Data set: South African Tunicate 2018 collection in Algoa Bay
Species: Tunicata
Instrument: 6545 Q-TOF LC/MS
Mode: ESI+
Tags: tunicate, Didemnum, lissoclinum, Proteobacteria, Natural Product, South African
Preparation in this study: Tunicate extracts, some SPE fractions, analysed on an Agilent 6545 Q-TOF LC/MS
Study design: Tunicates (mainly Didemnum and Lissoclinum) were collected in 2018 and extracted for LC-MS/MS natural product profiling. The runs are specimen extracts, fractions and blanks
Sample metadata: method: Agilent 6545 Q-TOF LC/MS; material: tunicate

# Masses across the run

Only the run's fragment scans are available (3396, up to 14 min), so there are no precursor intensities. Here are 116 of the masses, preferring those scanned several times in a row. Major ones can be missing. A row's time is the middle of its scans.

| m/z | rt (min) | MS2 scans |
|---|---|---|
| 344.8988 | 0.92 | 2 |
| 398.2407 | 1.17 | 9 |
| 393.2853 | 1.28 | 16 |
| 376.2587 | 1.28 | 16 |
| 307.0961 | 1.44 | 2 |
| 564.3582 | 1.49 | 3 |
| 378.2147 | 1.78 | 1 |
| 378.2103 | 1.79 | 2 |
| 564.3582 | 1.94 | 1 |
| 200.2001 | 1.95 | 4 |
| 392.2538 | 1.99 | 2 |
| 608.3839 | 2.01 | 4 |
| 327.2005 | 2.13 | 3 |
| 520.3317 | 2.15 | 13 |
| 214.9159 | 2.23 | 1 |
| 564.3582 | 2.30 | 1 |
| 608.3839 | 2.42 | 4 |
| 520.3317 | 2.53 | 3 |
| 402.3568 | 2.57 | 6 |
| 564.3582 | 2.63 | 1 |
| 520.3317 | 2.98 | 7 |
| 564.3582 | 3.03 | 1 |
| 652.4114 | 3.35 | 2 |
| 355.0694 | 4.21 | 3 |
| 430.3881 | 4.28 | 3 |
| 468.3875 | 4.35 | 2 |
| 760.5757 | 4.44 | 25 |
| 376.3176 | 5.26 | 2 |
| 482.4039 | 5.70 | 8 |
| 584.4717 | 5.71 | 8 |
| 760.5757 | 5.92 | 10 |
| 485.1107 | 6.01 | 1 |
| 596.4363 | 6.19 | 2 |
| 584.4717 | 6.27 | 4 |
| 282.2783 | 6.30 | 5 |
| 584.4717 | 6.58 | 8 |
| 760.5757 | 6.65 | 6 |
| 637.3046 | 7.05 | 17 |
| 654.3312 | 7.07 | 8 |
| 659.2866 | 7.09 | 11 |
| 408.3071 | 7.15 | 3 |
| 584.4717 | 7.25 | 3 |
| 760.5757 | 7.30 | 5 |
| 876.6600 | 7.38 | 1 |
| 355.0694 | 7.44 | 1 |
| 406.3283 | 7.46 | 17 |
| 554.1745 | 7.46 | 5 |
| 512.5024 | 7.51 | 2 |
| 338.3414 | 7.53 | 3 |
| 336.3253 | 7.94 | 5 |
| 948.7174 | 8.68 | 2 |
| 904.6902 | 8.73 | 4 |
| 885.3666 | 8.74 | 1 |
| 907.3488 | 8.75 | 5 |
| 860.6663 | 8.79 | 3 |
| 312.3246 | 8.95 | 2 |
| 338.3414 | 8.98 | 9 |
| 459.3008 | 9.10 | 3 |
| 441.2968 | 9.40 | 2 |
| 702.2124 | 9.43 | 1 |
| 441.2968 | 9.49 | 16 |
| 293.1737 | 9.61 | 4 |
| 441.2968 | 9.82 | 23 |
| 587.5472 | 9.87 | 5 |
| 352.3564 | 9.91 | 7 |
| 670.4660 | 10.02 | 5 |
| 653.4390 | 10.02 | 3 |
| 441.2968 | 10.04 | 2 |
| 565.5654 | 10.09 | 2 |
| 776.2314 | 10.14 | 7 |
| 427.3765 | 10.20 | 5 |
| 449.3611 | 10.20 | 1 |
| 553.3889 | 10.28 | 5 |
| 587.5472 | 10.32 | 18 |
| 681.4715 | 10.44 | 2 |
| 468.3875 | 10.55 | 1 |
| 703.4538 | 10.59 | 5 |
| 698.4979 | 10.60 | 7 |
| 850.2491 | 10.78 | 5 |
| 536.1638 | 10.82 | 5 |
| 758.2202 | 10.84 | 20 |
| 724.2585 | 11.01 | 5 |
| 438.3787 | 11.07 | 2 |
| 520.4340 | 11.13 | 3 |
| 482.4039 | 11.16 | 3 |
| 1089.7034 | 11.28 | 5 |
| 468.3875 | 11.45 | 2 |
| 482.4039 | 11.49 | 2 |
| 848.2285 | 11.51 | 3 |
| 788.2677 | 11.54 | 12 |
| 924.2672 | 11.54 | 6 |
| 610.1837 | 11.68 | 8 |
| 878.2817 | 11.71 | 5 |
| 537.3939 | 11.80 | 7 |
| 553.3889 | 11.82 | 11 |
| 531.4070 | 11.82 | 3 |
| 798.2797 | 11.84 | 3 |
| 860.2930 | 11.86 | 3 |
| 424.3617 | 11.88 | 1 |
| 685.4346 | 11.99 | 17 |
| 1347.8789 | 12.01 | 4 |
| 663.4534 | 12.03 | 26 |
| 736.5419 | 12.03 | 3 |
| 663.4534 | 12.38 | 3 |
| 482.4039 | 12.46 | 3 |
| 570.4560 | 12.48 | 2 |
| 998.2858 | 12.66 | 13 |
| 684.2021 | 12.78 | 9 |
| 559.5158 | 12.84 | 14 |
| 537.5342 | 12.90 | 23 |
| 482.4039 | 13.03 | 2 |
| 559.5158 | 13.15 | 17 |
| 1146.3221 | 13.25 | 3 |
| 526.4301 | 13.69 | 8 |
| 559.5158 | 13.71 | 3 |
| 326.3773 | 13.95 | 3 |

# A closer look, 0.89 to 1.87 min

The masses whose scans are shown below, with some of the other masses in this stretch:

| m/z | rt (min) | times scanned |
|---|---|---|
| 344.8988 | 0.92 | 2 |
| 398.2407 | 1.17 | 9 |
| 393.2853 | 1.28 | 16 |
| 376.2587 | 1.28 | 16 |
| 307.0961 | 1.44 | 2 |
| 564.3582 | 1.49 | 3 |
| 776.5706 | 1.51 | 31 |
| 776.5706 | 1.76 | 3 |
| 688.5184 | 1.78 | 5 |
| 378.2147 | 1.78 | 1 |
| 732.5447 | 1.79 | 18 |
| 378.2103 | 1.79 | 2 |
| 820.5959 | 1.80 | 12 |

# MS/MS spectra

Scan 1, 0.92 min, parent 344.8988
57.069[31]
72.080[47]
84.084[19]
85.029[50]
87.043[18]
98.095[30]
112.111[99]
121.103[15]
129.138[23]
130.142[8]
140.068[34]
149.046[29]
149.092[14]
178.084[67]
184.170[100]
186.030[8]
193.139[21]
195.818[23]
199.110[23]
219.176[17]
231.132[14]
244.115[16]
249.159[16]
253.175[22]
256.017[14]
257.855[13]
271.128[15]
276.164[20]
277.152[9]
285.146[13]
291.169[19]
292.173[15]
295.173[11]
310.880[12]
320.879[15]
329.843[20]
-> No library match. Formula: undetermined. By mass alone: 129.138 C7H17N2+, 72.080 C4H10N+, 57.069 C4H9+.

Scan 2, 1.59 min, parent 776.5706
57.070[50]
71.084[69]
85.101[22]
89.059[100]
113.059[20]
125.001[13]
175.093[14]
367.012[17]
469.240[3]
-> [M+NH4]+ of C38H78O14; a weak lead is CCCCCCCCCCCCOCCOCCOCCOCCOCCOCCOCCOCCOCCOCCOCCOCCOCCO or something close to it. A better scan would help confirm this.
Peak assignments: m/z 89.059 C4H9O2+; m/z 85.101 C6H13+; m/z 57.070 C4H9+

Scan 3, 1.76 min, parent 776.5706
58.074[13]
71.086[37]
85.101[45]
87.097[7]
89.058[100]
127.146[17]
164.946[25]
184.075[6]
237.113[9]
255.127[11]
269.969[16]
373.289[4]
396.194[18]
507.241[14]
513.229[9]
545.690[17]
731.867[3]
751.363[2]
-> Tentative composition C38H82NO14+. A better scan would help confirm this.

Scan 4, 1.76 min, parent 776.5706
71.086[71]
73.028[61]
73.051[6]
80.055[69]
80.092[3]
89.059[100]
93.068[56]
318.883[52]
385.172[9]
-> [M+NH4]+ of C38H78O14; a weak lead is CCCCCCCCCCCCOCCOCCOCCOCCOCCOCCOCCOCCOCCOCCOCCOCCOCCO or something close to it. A better scan would help confirm this.
Peak assignments: m/z 385.172 C15H29O11+; m/z 89.059 C4H9O2+; m/z 73.028 C3H5O2+; m/z 71.086 C5H11+

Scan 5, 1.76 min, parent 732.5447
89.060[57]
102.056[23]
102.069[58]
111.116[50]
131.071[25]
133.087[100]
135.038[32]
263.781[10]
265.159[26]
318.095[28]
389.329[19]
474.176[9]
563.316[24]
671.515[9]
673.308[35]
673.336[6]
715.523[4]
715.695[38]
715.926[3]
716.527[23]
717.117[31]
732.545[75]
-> C36H78NO13+; most likely C36H74O13 as [M+NH4]+. No structure assigned.

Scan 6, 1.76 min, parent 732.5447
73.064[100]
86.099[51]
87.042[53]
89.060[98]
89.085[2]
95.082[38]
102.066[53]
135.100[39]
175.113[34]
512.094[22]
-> Ion formula C36H78NO13+; adduct and structure open. A better scan would help confirm this. Much of the strong signal is not assigned to this ion.

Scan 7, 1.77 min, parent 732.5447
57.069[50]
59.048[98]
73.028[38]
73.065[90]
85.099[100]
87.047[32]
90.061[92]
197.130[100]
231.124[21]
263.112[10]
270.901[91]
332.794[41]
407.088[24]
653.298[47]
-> Tentative composition C36H78NO13+. A better scan would help confirm this. Much of the strong signal is not assigned to this ion.

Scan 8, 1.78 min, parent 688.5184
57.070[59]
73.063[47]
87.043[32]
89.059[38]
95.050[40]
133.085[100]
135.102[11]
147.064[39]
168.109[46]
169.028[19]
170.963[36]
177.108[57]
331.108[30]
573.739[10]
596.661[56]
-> C34H74NO12+; most likely C34H70O12 as [M+NH4]+. No structure assigned.

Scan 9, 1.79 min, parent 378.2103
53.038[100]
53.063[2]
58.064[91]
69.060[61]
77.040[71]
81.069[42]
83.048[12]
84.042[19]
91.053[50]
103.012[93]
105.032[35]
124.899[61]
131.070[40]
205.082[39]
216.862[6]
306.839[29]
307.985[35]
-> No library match. Formula: undetermined. By mass alone: 58.064 C3H8N+, 53.038 C4H5+.

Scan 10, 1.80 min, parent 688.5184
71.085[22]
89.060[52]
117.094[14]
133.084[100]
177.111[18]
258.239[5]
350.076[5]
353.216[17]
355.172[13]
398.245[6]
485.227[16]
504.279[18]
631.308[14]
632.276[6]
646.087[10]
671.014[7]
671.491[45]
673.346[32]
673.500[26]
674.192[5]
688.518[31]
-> C34H74NO12+; most likely C34H70O12 as [M+NH4]+. No structure assigned.

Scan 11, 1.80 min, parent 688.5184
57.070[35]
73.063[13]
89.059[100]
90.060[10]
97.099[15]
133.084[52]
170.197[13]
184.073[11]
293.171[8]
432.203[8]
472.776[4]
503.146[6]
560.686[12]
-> Tentative composition C34H74NO12+. A better scan would help confirm this.
Structure candidates for C34H70O12 [M+NH4]+, most likely first: CCCCCCCCCCCCOCCOCCOCCOCCOCCOCCOCCOCCOCCOCCOCCO 0.15; none of these 0.85
Peak assignments: m/z 89.059 C4H9O2+; m/z 57.070 C4H9+

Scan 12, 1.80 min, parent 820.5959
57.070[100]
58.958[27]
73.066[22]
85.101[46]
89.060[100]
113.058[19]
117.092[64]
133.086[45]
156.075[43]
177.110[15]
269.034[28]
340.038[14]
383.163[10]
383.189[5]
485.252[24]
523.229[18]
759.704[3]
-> C40H86NO15+; most likely C40H82O15 as [M+NH4]+. No structure assigned. A better scan would help confirm this.
Peak assignments: m/z 383.189 C16H31O10+; m/z 133.086 C6H13O3+; m/z 89.060 C4H9O2+; m/z 85.101 C6H13+; m/z 57.070 C4H9+

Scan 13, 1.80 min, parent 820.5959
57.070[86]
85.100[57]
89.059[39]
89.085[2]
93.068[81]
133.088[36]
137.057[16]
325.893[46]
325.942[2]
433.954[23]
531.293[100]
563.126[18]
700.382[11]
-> Tentative composition C40H86NO15+. A better scan would help confirm this.

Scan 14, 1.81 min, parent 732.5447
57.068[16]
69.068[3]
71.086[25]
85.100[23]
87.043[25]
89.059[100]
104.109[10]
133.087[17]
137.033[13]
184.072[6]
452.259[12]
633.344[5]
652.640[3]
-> [M+NH4]+ of C36H74O13; a weak lead is CCCCCCCCCCCCOCCOCCOCCOCCOCCOCCOCCOCCOCCOCCOCCOCCO or something close to it. A better scan would help confirm this.
Peak assignments: m/z 89.059 C4H9O2+; m/z 85.100 C6H13+; m/z 71.086 C5H11+

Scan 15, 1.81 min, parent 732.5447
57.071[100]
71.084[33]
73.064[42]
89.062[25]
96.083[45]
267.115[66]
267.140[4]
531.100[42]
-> Ion formula C36H78NO13+; adduct and structure open. A better scan would help confirm this.

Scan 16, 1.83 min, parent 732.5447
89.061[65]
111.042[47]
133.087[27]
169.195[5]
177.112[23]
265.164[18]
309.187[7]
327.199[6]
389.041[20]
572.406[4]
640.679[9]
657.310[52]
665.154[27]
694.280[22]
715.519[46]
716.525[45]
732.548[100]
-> C36H78NO13+; most likely C36H74O13 as [M+NH4]+. No structure assigned.

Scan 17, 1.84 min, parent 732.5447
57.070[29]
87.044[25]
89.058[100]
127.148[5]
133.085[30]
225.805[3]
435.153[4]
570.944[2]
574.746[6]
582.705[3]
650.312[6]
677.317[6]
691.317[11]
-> Ion formula C36H78NO13+; adduct and structure open. A better scan would help confirm this. Much of the strong signal is not assigned to this ion.

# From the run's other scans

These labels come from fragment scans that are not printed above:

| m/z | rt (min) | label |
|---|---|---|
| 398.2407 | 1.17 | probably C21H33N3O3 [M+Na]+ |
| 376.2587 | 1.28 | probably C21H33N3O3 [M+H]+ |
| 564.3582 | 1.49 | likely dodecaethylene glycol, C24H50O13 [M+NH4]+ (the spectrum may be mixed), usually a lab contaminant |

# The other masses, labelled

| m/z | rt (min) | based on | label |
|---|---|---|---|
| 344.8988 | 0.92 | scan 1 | unassigned |
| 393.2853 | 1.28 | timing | probably [M+NH4]+ of the molecule that gives 376.2587 (C21H33N3O3) |
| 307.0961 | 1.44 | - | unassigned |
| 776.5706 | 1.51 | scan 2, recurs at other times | tentatively CCCCCCCCCCCCOCCOCCOCCOCCOCCOCCOCCOCCOCCOCCOCCOCCOCCO or an isomer, C38H78O14 [M+NH4]+, usually a lab contaminant (perhaps background, or a peak's tail) |
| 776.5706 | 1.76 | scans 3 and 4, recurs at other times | tentatively CCCCCCCCCCCCOCCOCCOCCOCCOCCOCCOCCOCCOCCOCCOCCOCCOCCO or an isomer, C38H78O14 [M+NH4]+, usually a lab contaminant (perhaps background, or a peak's tail) |
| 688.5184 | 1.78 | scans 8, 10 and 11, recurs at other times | probably C34H70O12 [M+NH4]+ (perhaps background, or a peak's tail) |
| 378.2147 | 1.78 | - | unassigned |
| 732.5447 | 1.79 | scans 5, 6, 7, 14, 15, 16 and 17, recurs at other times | tentatively CCCCCCCCCCCCOCCOCCOCCOCCOCCOCCOCCOCCOCCOCCOCCOCCO or an isomer, C36H74O13 [M+NH4]+, usually a lab contaminant (perhaps background, or a peak's tail) |
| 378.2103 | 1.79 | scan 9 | unassigned |
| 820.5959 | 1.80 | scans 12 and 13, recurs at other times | probably C40H82O15 [M+NH4]+ (perhaps background, or a peak's tail) |

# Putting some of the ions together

- At 1.28 min, 2 masses probably come from one molecule, C21H33N3O3: 376.2587 [M+H]+ and 393.2853 [M+NH4]+.